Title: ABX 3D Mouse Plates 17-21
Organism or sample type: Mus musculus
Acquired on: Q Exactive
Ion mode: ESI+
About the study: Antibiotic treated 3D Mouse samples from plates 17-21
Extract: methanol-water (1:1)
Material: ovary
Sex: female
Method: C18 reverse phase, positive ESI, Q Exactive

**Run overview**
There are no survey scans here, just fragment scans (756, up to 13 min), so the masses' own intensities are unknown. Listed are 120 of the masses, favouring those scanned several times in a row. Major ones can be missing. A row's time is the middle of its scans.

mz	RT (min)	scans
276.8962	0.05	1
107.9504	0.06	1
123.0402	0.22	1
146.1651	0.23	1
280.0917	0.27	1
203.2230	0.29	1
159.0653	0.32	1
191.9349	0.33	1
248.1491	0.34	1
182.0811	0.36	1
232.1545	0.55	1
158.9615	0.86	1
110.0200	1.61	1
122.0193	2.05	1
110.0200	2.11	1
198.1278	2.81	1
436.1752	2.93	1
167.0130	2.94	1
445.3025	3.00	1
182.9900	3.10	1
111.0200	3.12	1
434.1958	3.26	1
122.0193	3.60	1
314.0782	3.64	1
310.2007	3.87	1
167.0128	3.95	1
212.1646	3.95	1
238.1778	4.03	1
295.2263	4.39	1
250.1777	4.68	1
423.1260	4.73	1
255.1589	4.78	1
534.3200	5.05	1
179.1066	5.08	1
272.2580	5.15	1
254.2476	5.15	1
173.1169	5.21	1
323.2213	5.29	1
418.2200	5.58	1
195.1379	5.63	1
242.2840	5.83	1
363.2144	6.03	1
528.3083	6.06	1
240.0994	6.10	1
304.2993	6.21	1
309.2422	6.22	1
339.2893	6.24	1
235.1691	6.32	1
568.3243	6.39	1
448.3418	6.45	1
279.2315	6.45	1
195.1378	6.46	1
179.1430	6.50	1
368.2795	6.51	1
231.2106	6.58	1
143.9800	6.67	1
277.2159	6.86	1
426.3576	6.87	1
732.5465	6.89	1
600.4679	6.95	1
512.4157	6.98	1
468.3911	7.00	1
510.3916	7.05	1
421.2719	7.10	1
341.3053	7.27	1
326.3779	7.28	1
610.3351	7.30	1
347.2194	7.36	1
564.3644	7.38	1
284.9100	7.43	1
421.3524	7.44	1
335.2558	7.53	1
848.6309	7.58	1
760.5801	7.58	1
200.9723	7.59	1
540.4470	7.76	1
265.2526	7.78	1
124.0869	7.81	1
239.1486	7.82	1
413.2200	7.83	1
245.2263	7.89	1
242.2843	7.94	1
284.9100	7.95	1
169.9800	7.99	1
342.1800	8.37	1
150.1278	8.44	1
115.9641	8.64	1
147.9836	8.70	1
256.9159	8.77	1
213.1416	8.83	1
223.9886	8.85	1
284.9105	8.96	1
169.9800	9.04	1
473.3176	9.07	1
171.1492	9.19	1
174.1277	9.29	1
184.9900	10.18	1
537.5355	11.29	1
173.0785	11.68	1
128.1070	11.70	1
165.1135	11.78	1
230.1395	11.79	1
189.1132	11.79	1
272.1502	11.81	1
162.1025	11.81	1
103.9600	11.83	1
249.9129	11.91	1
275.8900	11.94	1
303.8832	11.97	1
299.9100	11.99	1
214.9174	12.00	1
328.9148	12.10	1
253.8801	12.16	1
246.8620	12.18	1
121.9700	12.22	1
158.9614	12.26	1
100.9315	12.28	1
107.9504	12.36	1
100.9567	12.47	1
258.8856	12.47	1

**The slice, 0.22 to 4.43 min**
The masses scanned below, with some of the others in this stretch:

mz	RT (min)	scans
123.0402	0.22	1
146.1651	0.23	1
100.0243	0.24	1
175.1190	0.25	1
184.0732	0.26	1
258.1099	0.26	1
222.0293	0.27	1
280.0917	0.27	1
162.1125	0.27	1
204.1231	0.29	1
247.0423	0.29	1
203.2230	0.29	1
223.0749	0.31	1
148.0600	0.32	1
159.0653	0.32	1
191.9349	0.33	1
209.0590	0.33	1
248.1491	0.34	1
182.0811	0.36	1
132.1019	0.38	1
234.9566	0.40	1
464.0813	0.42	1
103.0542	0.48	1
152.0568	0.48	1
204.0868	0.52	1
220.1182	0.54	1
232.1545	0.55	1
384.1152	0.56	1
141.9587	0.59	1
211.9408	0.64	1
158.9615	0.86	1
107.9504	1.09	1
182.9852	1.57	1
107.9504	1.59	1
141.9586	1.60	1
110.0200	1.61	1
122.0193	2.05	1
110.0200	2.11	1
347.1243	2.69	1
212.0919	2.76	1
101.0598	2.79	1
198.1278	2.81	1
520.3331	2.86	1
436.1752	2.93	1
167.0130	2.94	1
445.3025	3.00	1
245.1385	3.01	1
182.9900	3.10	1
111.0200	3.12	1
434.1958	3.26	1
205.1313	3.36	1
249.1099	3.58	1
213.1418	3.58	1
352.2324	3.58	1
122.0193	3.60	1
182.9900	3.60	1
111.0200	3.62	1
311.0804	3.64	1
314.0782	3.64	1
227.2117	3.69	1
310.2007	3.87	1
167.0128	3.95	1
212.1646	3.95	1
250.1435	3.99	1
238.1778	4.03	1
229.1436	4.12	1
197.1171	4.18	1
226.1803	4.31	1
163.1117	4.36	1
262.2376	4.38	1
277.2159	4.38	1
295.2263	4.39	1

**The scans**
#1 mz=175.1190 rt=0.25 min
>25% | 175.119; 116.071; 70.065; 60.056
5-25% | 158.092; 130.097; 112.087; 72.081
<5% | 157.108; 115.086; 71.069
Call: Neutral formula C6H14N4O2 ([M+H]+); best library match Arginine, SMILES N=C(N)NCCCC(N)C(=O)O. Regioisomers cannot be ruled out by MS2. Compound class: Carboxylic acids and derivatives.
Peaks:
  m/z 70.065 C4H8N+
  m/z 72.081 C4H10N+
  m/z 112.087 C5H10N3+ loss of CH5NO2
  m/z 115.086 C5H11N2O+ loss of CH4N2O
  m/z 116.071 C5H10NO2+ (*CCCC(N)C(=O)O)
  m/z 130.097 C5H12N3O+ loss of CH3NO
  m/z 157.108 C6H13N4O+ loss of H2O
  m/z 158.092 C6H12N3O2+ loss of NH3
  m/z 175.119 C6H15N4O2+ precursor

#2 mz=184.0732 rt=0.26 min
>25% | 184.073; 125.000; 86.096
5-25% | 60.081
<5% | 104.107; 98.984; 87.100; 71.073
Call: Putatively Phosphocholine (C5H15NO4P, [M]+): C[N+](C)(C)CCOP(=O)(O)O.
Peaks:
  m/z 60.081 C3H10N+ protonated trimethylamine
  m/z 86.096 C5H12N+ loss of H3PO4
  m/z 98.984 H4O4P+ loss of C5H11N
  m/z 104.107 C5H14NO+ choline
  m/z 125.000 C2H6O4P+ loss of C3H9N
  m/z 184.073 C5H15NO4P+ precursor

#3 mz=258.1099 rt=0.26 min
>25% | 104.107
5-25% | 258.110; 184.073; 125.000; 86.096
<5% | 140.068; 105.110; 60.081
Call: Glycero-3-phosphocholine, C8H21NO6P, [M]+, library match (level 2). SMILES C[N+](C)(C)CCOP(=O)(O)OCC(O)CO Regioisomers cannot be ruled out by MS2. (Lipids and lipid-like molecules / Glycerophospholipids).
Peaks:
  m/z 60.081 C3H10N+
  m/z 86.096 C5H12N+
  m/z 104.107 C5H14NO+
  m/z 125.000 C2H6O4P+
  m/z 184.073 C5H15NO4P+ loss of C3H6O2
  m/z 258.110 C8H21NO6P+ precursor

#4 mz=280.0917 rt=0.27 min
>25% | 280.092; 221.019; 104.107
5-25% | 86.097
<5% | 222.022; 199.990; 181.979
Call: Best structure, with high confidence: Glycero-3-phosphocholine, C[N+](C)(C)CCOP(=O)([O-])OCC(O)CO (C8H20NO6P, [M+Na]+). Likely class: Glycerophospholipids.
Peaks:
  m/z 86.097 C5H12N+
  m/z 104.107 C5H14NO+ choline
  m/z 221.019 C5H11NaO6P+ (*CCOP(=O)([O-])OCC(O)CO)
  m/z 280.092 C8H20NNaO6P+ precursor
Candidates for C8H20NO6P [M+Na]+, with the chance of each:
  Glycero-3-phosphocholine, C[N+](C)(C)CCOP(=O)([O-])OCC(O)CO, p=0.98
  something else, p=0.02

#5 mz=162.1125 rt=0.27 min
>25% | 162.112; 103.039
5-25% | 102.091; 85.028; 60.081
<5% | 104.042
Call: Ion formula C7H16NO3+; adduct and structure open.
Peaks:
  m/z 60.081 C3H10N+
  m/z 85.028 C4H5O2+
  m/z 102.091 C5H12NO+ loss of C2H4O2
  m/z 103.039 C4H7O3+ loss of C3H9N
  m/z 162.112 C7H16NO3+ precursor

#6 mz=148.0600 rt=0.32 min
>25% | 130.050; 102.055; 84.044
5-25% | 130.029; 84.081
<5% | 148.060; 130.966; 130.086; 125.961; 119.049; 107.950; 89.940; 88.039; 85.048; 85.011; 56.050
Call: [M+H]+ of C5H9NO4. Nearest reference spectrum glutamic acid, O=C(O)CCC(N)C(=O)O; the fit is partial, so an isomer is as likely.
Peaks:
  m/z 56.050 C3H6N+ loss of C2H4O4
  m/z 84.044 C4H6NO+ loss of CH2O2 + H2O
  m/z 102.055 C4H8NO2+ loss of CH2O2
  m/z 130.050 C5H8NO3+ loss of H2O
  m/z 148.060 C5H10NO4+ precursor

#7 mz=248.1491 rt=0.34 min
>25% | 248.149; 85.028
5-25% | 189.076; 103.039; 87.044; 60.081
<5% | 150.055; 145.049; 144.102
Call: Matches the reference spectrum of CAR 4:0;O: C11H21NO5, ion [M+H]+. Only the carbons, unsaturation and extra oxygens of the chain are known. Class: acylcarnitine.
Peaks:
  m/z 60.081 C3H10N+
  m/z 85.028 C4H5O2+
  m/z 103.039 C4H7O3+
  m/z 144.102 C7H14NO2+
  m/z 189.076 C8H13O5+ loss of C3H9N
  m/z 248.149 C11H22NO5+ precursor

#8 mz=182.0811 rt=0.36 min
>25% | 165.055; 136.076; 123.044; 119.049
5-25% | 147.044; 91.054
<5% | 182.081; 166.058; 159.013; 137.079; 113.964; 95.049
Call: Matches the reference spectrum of Tyrosine. Formula C9H11NO3, ion [M+H]+, structure NC(Cc1ccc(O)cc1)C(=O)O. Compound class: Carboxylic acids and derivatives.
Peaks:
  m/z 91.054 C7H7+ loss of C2H5NO3
  m/z 95.049 C6H7O+ loss of C3H5NO2
  m/z 119.049 C8H7O+ loss of CH5NO2
  m/z 123.044 C7H7O2+ loss of C2H5NO
  m/z 136.076 C8H10NO+ loss of CH2O2
  m/z 147.044 C9H7O2+ loss of H2O + NH3
  m/z 165.055 C9H9O3+ loss of NH3
  m/z 182.081 C9H12NO3+ precursor

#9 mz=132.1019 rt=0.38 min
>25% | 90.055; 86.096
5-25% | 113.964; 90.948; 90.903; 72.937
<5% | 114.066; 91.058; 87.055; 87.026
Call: Ion C6H14NO2+, likely [M+H]+ of C6H13NO2; structure open.
Peaks:
  m/z 86.096 C5H12N+ loss of CH2O2
  m/z 90.055 C3H8NO2+ loss of C3H6
Candidates for C6H13NO2 [M+H]+, with the chance of each:
  2-(propan-2-ylamino)propanoic acid, CC(C)NC(C)C(=O)O, p=0.26
  Leucine, CC(C)CC(N)C(=O)O, p=0.07
  something else, p=0.67

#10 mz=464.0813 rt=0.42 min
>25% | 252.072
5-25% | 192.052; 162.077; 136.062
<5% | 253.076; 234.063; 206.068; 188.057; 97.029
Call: Neutral formula C14H18N5O11P ([M+H]+); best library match 2-[[9-[(2S,3S,4R,5R)-3,4-dihydroxy-5-(phosphonooxymethyl)oxolan-2-yl]purin-6-yl]amino]butanedioic acid, SMILES O=C(O)CC(Nc1ncnc2c1ncn2C1OC(COP(=O)(O)O)C(O)C1O)C(=O)O. No standard was run, so an isomer is possible. Class: Purine nucleotides.
Peaks:
  m/z 97.029 C5H5O2+
  m/z 136.062 C5H6N5+ protonated adenine
  m/z 162.077 C7H8N5+
  m/z 188.057 C8H6N5O+
  m/z 192.052 C7H6N5O2+
  m/z 206.068 C6H13N3O3P+
  m/z 234.063 C7H13N3O4P+
  m/z 252.072 C9H10N5O4+ (*n1cnc2c(NC(CC(=O)O)C(=O)O)ncnc21)

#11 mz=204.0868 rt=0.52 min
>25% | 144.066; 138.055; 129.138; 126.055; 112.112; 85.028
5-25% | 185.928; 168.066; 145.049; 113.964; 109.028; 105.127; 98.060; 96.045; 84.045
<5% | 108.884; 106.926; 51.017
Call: Ion formula C8H14NO5+; adduct and structure open. Likely class: Organooxygen compounds.
Peaks:
  m/z 84.045 C4H6NO+
  m/z 85.028 C4H5O2+
  m/z 96.045 C5H6NO+
  m/z 98.060 C5H8NO+
  m/z 109.028 C6H5O2+
  m/z 126.055 C6H8NO2+ loss of C2H6O3
  m/z 138.055 C7H8NO2+
  m/z 144.066 C6H10NO3+ loss of C2H4O2
  m/z 145.049 C6H9O4+ loss of C2H5NO
  m/z 168.066 C8H10NO3+ loss of 2 H2O

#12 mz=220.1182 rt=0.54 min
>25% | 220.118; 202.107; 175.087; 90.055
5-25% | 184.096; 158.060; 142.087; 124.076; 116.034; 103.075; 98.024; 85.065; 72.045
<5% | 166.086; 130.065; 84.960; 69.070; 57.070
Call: Neutral formula C9H17NO5 ([M+H]+); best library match pantothenic acid, SMILES C(CNC(=O)C(O)C(C)(C)CO)C(=O)O.
Peaks:
  m/z 57.070 C4H9+
  m/z 69.070 C5H9+
  m/z 72.045 C3H6NO+
  m/z 85.065 C5H9O+
  m/z 90.055 C3H8NO2+
  m/z 98.024 C4H4NO2+
  m/z 103.075 C5H11O2+ (*C(O)C(C)(C)CO)
  m/z 116.034 C4H6NO3+ (*C(=O)NCCC(=O)O)
  m/z 124.076 C7H10NO+
  m/z 142.087 C7H12NO2+ loss of C2H6O3
  m/z 166.086 C9H12NO2+ loss of 3 H2O
  m/z 184.096 C9H14NO3+ loss of 2 H2O
  m/z 202.107 C9H16NO4+ loss of H2O
  m/z 220.118 C9H18NO5+ precursor

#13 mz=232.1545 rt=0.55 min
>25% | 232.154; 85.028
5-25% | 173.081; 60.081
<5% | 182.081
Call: acylcarnitine; CAR 4:0; C11H21NO4; [M+H]+. Branching and the place of the chain on the backbone are not determined.
Peaks:
  m/z 60.081 C3H10N+
  m/z 85.028 C4H5O2+
  m/z 173.081 C8H13O4+ loss of C3H9N
  m/z 232.154 C11H22NO4+ precursor

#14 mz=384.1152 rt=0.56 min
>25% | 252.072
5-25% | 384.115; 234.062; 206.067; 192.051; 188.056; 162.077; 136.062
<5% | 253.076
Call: [M+H]+ of S-N6-succinyladenosine (C14H17N5O8); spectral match. O=C(O)CC(Nc1ncnc2c1ncn2C1OC(CO)C(O)C1O)C(=O)O.
Peaks:
  m/z 136.062 C5H6N5+ protonated adenine
  m/z 162.077 C7H8N5+
  m/z 188.056 C8H6N5O+
  m/z 206.067 C8H8N5O2+
  m/z 234.062 C9H8N5O3+
  m/z 252.072 C9H10N5O4+ (*n1cnc2c(NC(CC(=O)O)C(=O)O)ncnc21)
  m/z 384.115 C14H18N5O8+ precursor

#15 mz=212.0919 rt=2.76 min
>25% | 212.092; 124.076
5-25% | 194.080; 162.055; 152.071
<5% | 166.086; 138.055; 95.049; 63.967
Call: Ion C10H14NO4+, likely [M+H]+ of C10H13NO4; structure open.
Peaks:
  m/z 95.049 C6H7O+
  m/z 124.076 C7H10NO+ loss of C3H4O3
  m/z 138.055 C7H8NO2+ loss of C3H6O2
  m/z 152.071 C8H10NO2+ loss of C2H4O2
  m/z 162.055 C9H8NO2+
  m/z 166.086 C9H12NO2+ loss of CH2O2
  m/z 194.080 C10H12NO3+ loss of H2O
  m/z 212.092 C10H14NO4+ precursor

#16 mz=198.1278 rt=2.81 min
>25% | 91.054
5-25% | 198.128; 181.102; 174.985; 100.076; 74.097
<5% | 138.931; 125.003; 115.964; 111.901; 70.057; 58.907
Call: Ion formula C14H16N+; adduct and structure open. Likely class: Benzene and substituted derivatives.
Peaks:
  m/z 91.054 C7H7+
  m/z 181.102 C14H13+ loss of NH3
  m/z 198.128 C14H16N+ precursor

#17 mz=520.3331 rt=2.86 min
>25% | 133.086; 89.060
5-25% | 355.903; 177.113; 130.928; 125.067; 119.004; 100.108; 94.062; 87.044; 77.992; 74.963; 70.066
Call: Best structure, with high confidence: undecaethylene glycol, OCCOCCOCCOCCOCCOCCOCCOCCOCCOCCOCCO (C22H46O12, [M+NH4]+). Likely class: Organooxygen compounds.
Peaks:
  m/z 87.044 C4H7O2+
  m/z 89.060 C4H9O2+ (*CCOCCO)
  m/z 133.086 C6H13O3+ (*CCOCCOCCO)
  m/z 177.113 C8H17O4+ (*CCOCCOCCOCCO)
Candidates for C22H46O12 [M+NH4]+, with the chance of each:
  undecaethylene glycol, OCCOCCOCCOCCOCCOCCOCCOCCOCCOCCOCCO, p=0.93
  something else, p=0.07

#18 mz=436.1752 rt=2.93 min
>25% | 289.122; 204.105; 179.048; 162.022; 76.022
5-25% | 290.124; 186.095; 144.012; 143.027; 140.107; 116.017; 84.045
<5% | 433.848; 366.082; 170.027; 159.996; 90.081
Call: Ion C17H30N3O8S+, likely [M+H]+ of C17H29N3O8S; structure open. Likely class: Carboxylic acids and derivatives.
Peaks:
  m/z 76.022 C2H6NS+
  m/z 84.045 C4H6NO+
  m/z 116.017 C4H6NOS+
  m/z 140.107 C8H14NO+
  m/z 143.027 C5H7N2OS+
  m/z 144.012 C5H6NO2S+
  m/z 162.022 C5H8NO3S+
  m/z 170.027 C7H8NO2S+
  m/z 186.095 C9H16NOS+
  m/z 204.105 C9H18NO2S+
  m/z 289.122 C12H21N2O4S+

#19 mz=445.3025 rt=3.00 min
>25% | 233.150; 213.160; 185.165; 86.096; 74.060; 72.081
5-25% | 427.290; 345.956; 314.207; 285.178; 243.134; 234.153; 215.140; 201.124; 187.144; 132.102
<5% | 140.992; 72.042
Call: Ion C21H41N4O6+, likely [M+H]+ of C21H40N4O6; structure open.
Peaks:
  m/z 72.081 C4H10N+
  m/z 74.060 C3H8NO+
  m/z 86.096 C5H12N+
  m/z 132.102 C6H14NO2+
  m/z 140.992 C4HN2O4+
  m/z 185.165 C10H21N2O+
  m/z 187.144 C9H19N2O2+
  m/z 201.124 C9H17N2O3+
  m/z 213.160 C11H21N2O2+
  m/z 215.140 C10H19N2O3+
  m/z 233.150 C10H21N2O4+
  m/z 243.134 C11H19N2O4+
  m/z 285.178 C9H25N4O6+
  m/z 314.207 C15H28N3O4+

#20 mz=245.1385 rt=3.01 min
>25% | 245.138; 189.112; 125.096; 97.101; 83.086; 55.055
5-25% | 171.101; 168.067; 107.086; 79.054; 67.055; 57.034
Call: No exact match. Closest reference: Diethyl 2-methyl-3-oxosuccinate, CCOC(=O)C(=O)C(C)C(=O)OCC ([M+H]+ 203.0914), shifted by +42.0470 (+C3H6). Ion C12H21O5+, neutral C12H20O5. The link is tentative.
Peaks:
  m/z 55.055 C4H7+
  m/z 57.034 C3H5O+
  m/z 67.055 C5H7+
  m/z 79.054 C6H7+
  m/z 83.086 C6H11+
  m/z 97.101 C7H13+
  m/z 107.086 C8H11+
  m/z 125.096 C8H13O+
  m/z 171.101 C9H15O3+ loss of C3H6O2
  m/z 189.112 C9H17O4+ loss of C3H4O
  m/z 245.138 C12H21O5+ precursor

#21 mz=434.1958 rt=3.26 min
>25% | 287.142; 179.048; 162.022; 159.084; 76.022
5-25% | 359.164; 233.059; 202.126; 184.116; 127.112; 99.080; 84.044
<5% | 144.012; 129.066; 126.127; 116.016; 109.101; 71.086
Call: Ion C18H32N3O7S+, likely [M+H]+ of C18H31N3O7S; structure open. Likely class: Carboxylic acids and derivatives.
Peaks:
  m/z 76.022 C2H6NS+
  m/z 84.044 C4H6NO+
  m/z 99.080 C6H11O+
  m/z 127.112 C8H15O+
  m/z 159.084 C8H15OS+
  m/z 162.022 C5H8NO3S+
  m/z 184.116 C10H18NS+
  m/z 202.126 C10H20NOS+
  m/z 287.142 C13H23N2O3S+
  m/z 359.164 C16H27N2O5S+ loss of C2H5NO2
Candidates for C18H31N3O7S [M+H]+, with the chance of each:
  CCCCCC(=O)CCSCC(NC(=O)CCC(N)C(=O)O)C(=O)NCC(=O)O (in silico), p=0.21
  something else, p=0.79

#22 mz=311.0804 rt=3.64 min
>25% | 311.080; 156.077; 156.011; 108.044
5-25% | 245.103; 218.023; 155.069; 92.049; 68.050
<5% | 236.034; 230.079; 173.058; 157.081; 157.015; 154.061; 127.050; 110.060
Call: C12H14N4O4S, seen as [M+H]+. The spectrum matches Sulfadimethoxine, COc1cc(NS(=O)(=O)c2ccc(N)cc2)nc(OC)n1 (MSI level 2). The isomer Sulfadoxine (COc1ncnc(NS(=O)(=O)c2ccc(N)cc2)c1OC) fits about as well. Compound class: Benzene and substituted derivatives.
Peaks:
  m/z 92.049 C6H6N+
  m/z 108.044 C6H6NO+
  m/z 110.060 C6H8NO+
  m/z 127.050 C5H7N2O2+
  m/z 154.061 C6H8N3O2+
  m/z 156.011 C6H6NO2S+
  m/z 156.077 C6H10N3O2+
  m/z 218.023 C6H8N3O4S+ loss of C6H7N
  m/z 245.103 C12H13N4O2+ loss of H2O2S
  m/z 311.080 C12H15N4O4S+ precursor

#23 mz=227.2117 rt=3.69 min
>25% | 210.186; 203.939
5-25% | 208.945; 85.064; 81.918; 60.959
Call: Ion C13H27N2O+, likely [M+H]+ of C13H26N2O; structure open.
Peaks:
  m/z 210.186 C13H24NO+ loss of NH3
Candidates for C13H26N2O [M+H]+, with the chance of each:
  CC1(C)CC2(CCCN(CCN)C2)CCO1, p=0.12
  something else, p=0.88

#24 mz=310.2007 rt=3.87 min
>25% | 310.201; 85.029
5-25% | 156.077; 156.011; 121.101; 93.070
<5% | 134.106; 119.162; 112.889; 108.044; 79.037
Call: Ion formula C17H28NO4+; adduct and structure open. Likely class: Fatty Acyls.
Peaks:
  m/z 85.029 C4H5O2+
  m/z 93.070 C7H9+
  m/z 108.044 C6H6NO+
  m/z 121.101 C9H13+
  m/z 310.201 C17H28NO4+ precursor

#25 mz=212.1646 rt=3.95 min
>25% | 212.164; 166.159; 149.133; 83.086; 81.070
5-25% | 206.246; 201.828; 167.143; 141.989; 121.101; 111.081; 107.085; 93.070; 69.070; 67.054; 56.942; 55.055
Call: Ion formula C12H22NO2+; adduct and structure open.
Peaks:
  m/z 55.055 C4H7+
  m/z 67.054 C5H7+
  m/z 69.070 C5H9+
  m/z 81.070 C6H9+
  m/z 83.086 C6H11+
  m/z 93.070 C7H9+
  m/z 107.085 C8H11+
  m/z 111.081 C7H11O+
  m/z 121.101 C9H13+ loss of C3H9NO2
  m/z 149.133 C11H17+ loss of CH5NO2
  m/z 166.159 C11H20N+ loss of CH2O2
  m/z 167.143 C11H19O+ loss of CH3NO
  m/z 212.164 C12H22NO2+ precursor

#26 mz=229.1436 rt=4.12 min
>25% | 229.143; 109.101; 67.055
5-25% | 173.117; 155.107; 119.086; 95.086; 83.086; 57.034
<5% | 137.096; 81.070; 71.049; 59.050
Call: Ion C12H21O4+, likely [M+H]+ of C12H20O4; structure open.
Peaks:
  m/z 57.034 C3H5O+
  m/z 67.055 C5H7+
  m/z 81.070 C6H9+
  m/z 83.086 C6H11+
  m/z 95.086 C7H11+
  m/z 109.101 C8H13+
  m/z 119.086 C9H11+
  m/z 155.107 C9H15O2+ loss of C3H6O2
  m/z 173.117 C9H17O3+ loss of C3H4O
  m/z 229.143 C12H21O4+ precursor

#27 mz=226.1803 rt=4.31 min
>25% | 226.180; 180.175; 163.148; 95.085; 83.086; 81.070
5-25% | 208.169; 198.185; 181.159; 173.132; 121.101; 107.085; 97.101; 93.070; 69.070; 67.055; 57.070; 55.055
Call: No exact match. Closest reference: FA 13:1;O2 ([M+H-H2O]+ 227.1642), shifted by -0.9840 (+HN -O). That gives C13H24NO2+. Probably O replaced by NH (such as acid to amide); the site is not known. The scaffold is a hypothesis.
Peaks:
  m/z 55.055 C4H7+
  m/z 57.070 C4H9+
  m/z 67.055 C5H7+
  m/z 69.070 C5H9+
  m/z 81.070 C6H9+
  m/z 83.086 C6H11+
  m/z 93.070 C7H9+
  m/z 95.085 C7H11+
  m/z 97.101 C7H13+
  m/z 107.085 C8H11+
  m/z 121.101 C9H13+
  m/z 163.148 C12H19+ loss of CH5NO2
  m/z 180.175 C12H22N+ loss of CH2O2
  m/z 181.159 C12H21O+ loss of CH3NO
  m/z 226.180 C13H24NO2+ precursor

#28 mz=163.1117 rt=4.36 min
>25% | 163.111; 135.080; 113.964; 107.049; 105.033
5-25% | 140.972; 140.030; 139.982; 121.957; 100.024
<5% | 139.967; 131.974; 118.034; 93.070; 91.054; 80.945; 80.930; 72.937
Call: Ion formula C11H15O+; adduct and structure open.
Peaks:
  m/z 91.054 C7H7+ loss of C4H8O
  m/z 105.033 C7H5O+ loss of C4H10
  m/z 107.049 C7H7O+ loss of C4H8
  m/z 135.080 C9H11O+ loss of C2H4
  m/z 163.111 C11H15O+ precursor

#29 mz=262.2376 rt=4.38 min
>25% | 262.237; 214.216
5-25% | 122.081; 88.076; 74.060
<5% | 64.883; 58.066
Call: Ion formula C14H32NO3+; adduct and structure open.
Peaks:
  m/z 58.066 C3H8N+
  m/z 74.060 C3H8NO+
  m/z 88.076 C4H10NO+
  m/z 122.081 C4H12NO3+
  m/z 214.216 C13H28NO+ loss of CH4O2
  m/z 262.237 C14H32NO3+ precursor

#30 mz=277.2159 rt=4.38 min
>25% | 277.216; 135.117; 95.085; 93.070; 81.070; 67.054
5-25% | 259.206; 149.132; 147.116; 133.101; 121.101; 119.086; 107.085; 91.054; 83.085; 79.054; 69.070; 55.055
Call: Ion formula C18H29O2+; adduct and structure open.
Peaks:
  m/z 55.055 C4H7+
  m/z 67.054 C5H7+
  m/z 69.070 C5H9+
  m/z 79.054 C6H7+
  m/z 81.070 C6H9+
  m/z 83.085 C6H11+
  m/z 91.054 C7H7+
  m/z 93.070 C7H9+
  m/z 95.085 C7H11+
  m/z 107.085 C8H11+
  m/z 119.086 C9H11+
  m/z 121.101 C9H13+
  m/z 133.101 C10H13+
  m/z 135.117 C10H15+
  m/z 147.116 C11H15+
  m/z 149.132 C11H17+
  m/z 259.206 C18H27O+ loss of H2O
  m/z 277.216 C18H29O2+ precursor

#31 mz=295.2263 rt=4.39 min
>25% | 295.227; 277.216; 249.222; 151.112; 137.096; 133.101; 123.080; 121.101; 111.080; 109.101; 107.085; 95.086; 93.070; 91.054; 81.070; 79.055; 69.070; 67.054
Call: Ion formula C18H31O3+; adduct and structure open.
Peaks:
  m/z 67.054 C5H7+
  m/z 69.070 C5H9+
  m/z 79.055 C6H7+
  m/z 81.070 C6H9+
  m/z 91.054 C7H7+
  m/z 93.070 C7H9+
  m/z 95.086 C7H11+
  m/z 107.085 C8H11+
  m/z 109.101 C8H13+
  m/z 111.080 C7H11O+
  m/z 121.101 C9H13+
  m/z 123.080 C8H11O+
  m/z 133.101 C10H13+
  m/z 137.096 C9H13O+
  m/z 151.112 C10H15O+
  m/z 249.222 C17H29O+ loss of CH2O2
  m/z 277.216 C18H29O2+ loss of H2O
  m/z 295.227 C18H31O3+ precursor

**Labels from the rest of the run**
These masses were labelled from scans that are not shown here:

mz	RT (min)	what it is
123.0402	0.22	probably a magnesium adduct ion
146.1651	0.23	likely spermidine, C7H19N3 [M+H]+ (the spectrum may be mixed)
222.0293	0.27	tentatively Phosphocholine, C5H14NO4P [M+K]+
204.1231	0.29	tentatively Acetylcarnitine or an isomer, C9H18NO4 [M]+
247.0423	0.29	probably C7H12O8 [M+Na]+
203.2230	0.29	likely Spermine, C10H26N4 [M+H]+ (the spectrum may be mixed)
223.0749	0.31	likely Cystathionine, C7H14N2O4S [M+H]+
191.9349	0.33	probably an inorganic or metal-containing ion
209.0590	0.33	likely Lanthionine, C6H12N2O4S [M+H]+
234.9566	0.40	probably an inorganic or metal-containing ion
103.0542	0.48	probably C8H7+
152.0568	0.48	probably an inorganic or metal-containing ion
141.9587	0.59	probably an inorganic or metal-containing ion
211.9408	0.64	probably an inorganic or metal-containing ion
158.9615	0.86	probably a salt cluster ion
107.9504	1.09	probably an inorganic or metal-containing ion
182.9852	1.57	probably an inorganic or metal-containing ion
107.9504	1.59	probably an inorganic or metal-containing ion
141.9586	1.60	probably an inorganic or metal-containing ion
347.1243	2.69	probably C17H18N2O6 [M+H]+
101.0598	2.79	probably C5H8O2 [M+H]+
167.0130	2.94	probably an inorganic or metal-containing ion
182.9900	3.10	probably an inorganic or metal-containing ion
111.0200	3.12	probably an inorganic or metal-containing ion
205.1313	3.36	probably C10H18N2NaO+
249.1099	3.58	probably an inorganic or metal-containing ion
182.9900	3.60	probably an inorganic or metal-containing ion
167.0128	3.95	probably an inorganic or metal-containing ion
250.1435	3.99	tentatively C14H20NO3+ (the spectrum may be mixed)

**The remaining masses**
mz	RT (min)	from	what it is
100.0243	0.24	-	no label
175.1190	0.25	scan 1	putatively Arginine, C6H14N4O2 [M+H]+
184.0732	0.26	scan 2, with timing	putatively Phosphocholine, C5H15NO4P [M]+, though it may just be [M+H]+ of the molecule that gives 222.0293 (tentatively Phosphocholine)
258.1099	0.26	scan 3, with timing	putatively Glycero-3-phosphocholine, C8H21NO6P [M]+, though it may just be [M+H]+ of the molecule that gives 280.0917 (Glycero-3-phosphocholine)
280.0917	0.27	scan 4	Glycero-3-phosphocholine, C8H20NO6P [M+Na]+
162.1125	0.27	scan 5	C7H16NO3+
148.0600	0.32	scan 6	tentatively glutamic acid or an isomer, C5H9NO4 [M+H]+
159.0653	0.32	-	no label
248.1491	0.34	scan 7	putatively CAR 4:0;O, C11H21NO5 [M+H]+
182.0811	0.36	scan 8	putatively Tyrosine, C9H11NO3 [M+H]+
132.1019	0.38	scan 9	probably C6H13NO2 [M+H]+
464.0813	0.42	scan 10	putatively 2-[[9-[(2S,3S,4R,5R)-3,4-dihydroxy-5-(phosphonooxymethyl)oxolan-2-yl]purin-6-yl]amino]butanedioic acid, C14H18N5O11P [M+H]+
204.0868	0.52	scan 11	C8H14NO5+
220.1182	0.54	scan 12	putatively pantothenic acid, C9H17NO5 [M+H]+
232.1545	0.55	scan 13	CAR 4:0, C11H21NO4 [M+H]+
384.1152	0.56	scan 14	putatively S-N6-succinyladenosine, C14H17N5O8 [M+H]+
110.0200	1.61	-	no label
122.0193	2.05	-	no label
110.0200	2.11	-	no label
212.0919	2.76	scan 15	probably C10H13NO4 [M+H]+
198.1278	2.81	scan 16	C14H16N+
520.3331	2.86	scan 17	undecaethylene glycol, C22H46O12 [M+NH4]+, usually a lab contaminant
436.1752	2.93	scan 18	probably C17H29N3O8S [M+H]+
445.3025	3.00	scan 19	probably C21H40N4O6 [M+H]+
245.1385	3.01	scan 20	probably C12H20O5 [M+H]+
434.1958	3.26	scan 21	probably C18H31N3O7S [M+H]+
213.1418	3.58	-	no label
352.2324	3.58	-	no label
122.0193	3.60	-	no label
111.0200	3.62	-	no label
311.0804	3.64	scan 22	putatively Sulfadimethoxine or an isomer, C12H14N4O4S [M+H]+, often an added standard
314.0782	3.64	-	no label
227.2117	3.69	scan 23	probably C13H26N2O [M+H]+
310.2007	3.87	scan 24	C17H28NO4+
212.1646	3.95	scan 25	C12H22NO2+
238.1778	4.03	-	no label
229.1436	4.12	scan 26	probably C12H20O4 [M+H]+
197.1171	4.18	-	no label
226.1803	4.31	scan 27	C13H24NO2+
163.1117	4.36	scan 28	C11H15O+
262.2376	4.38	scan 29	C14H32NO3+
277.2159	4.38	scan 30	C18H29O2+
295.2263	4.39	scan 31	C18H31O3+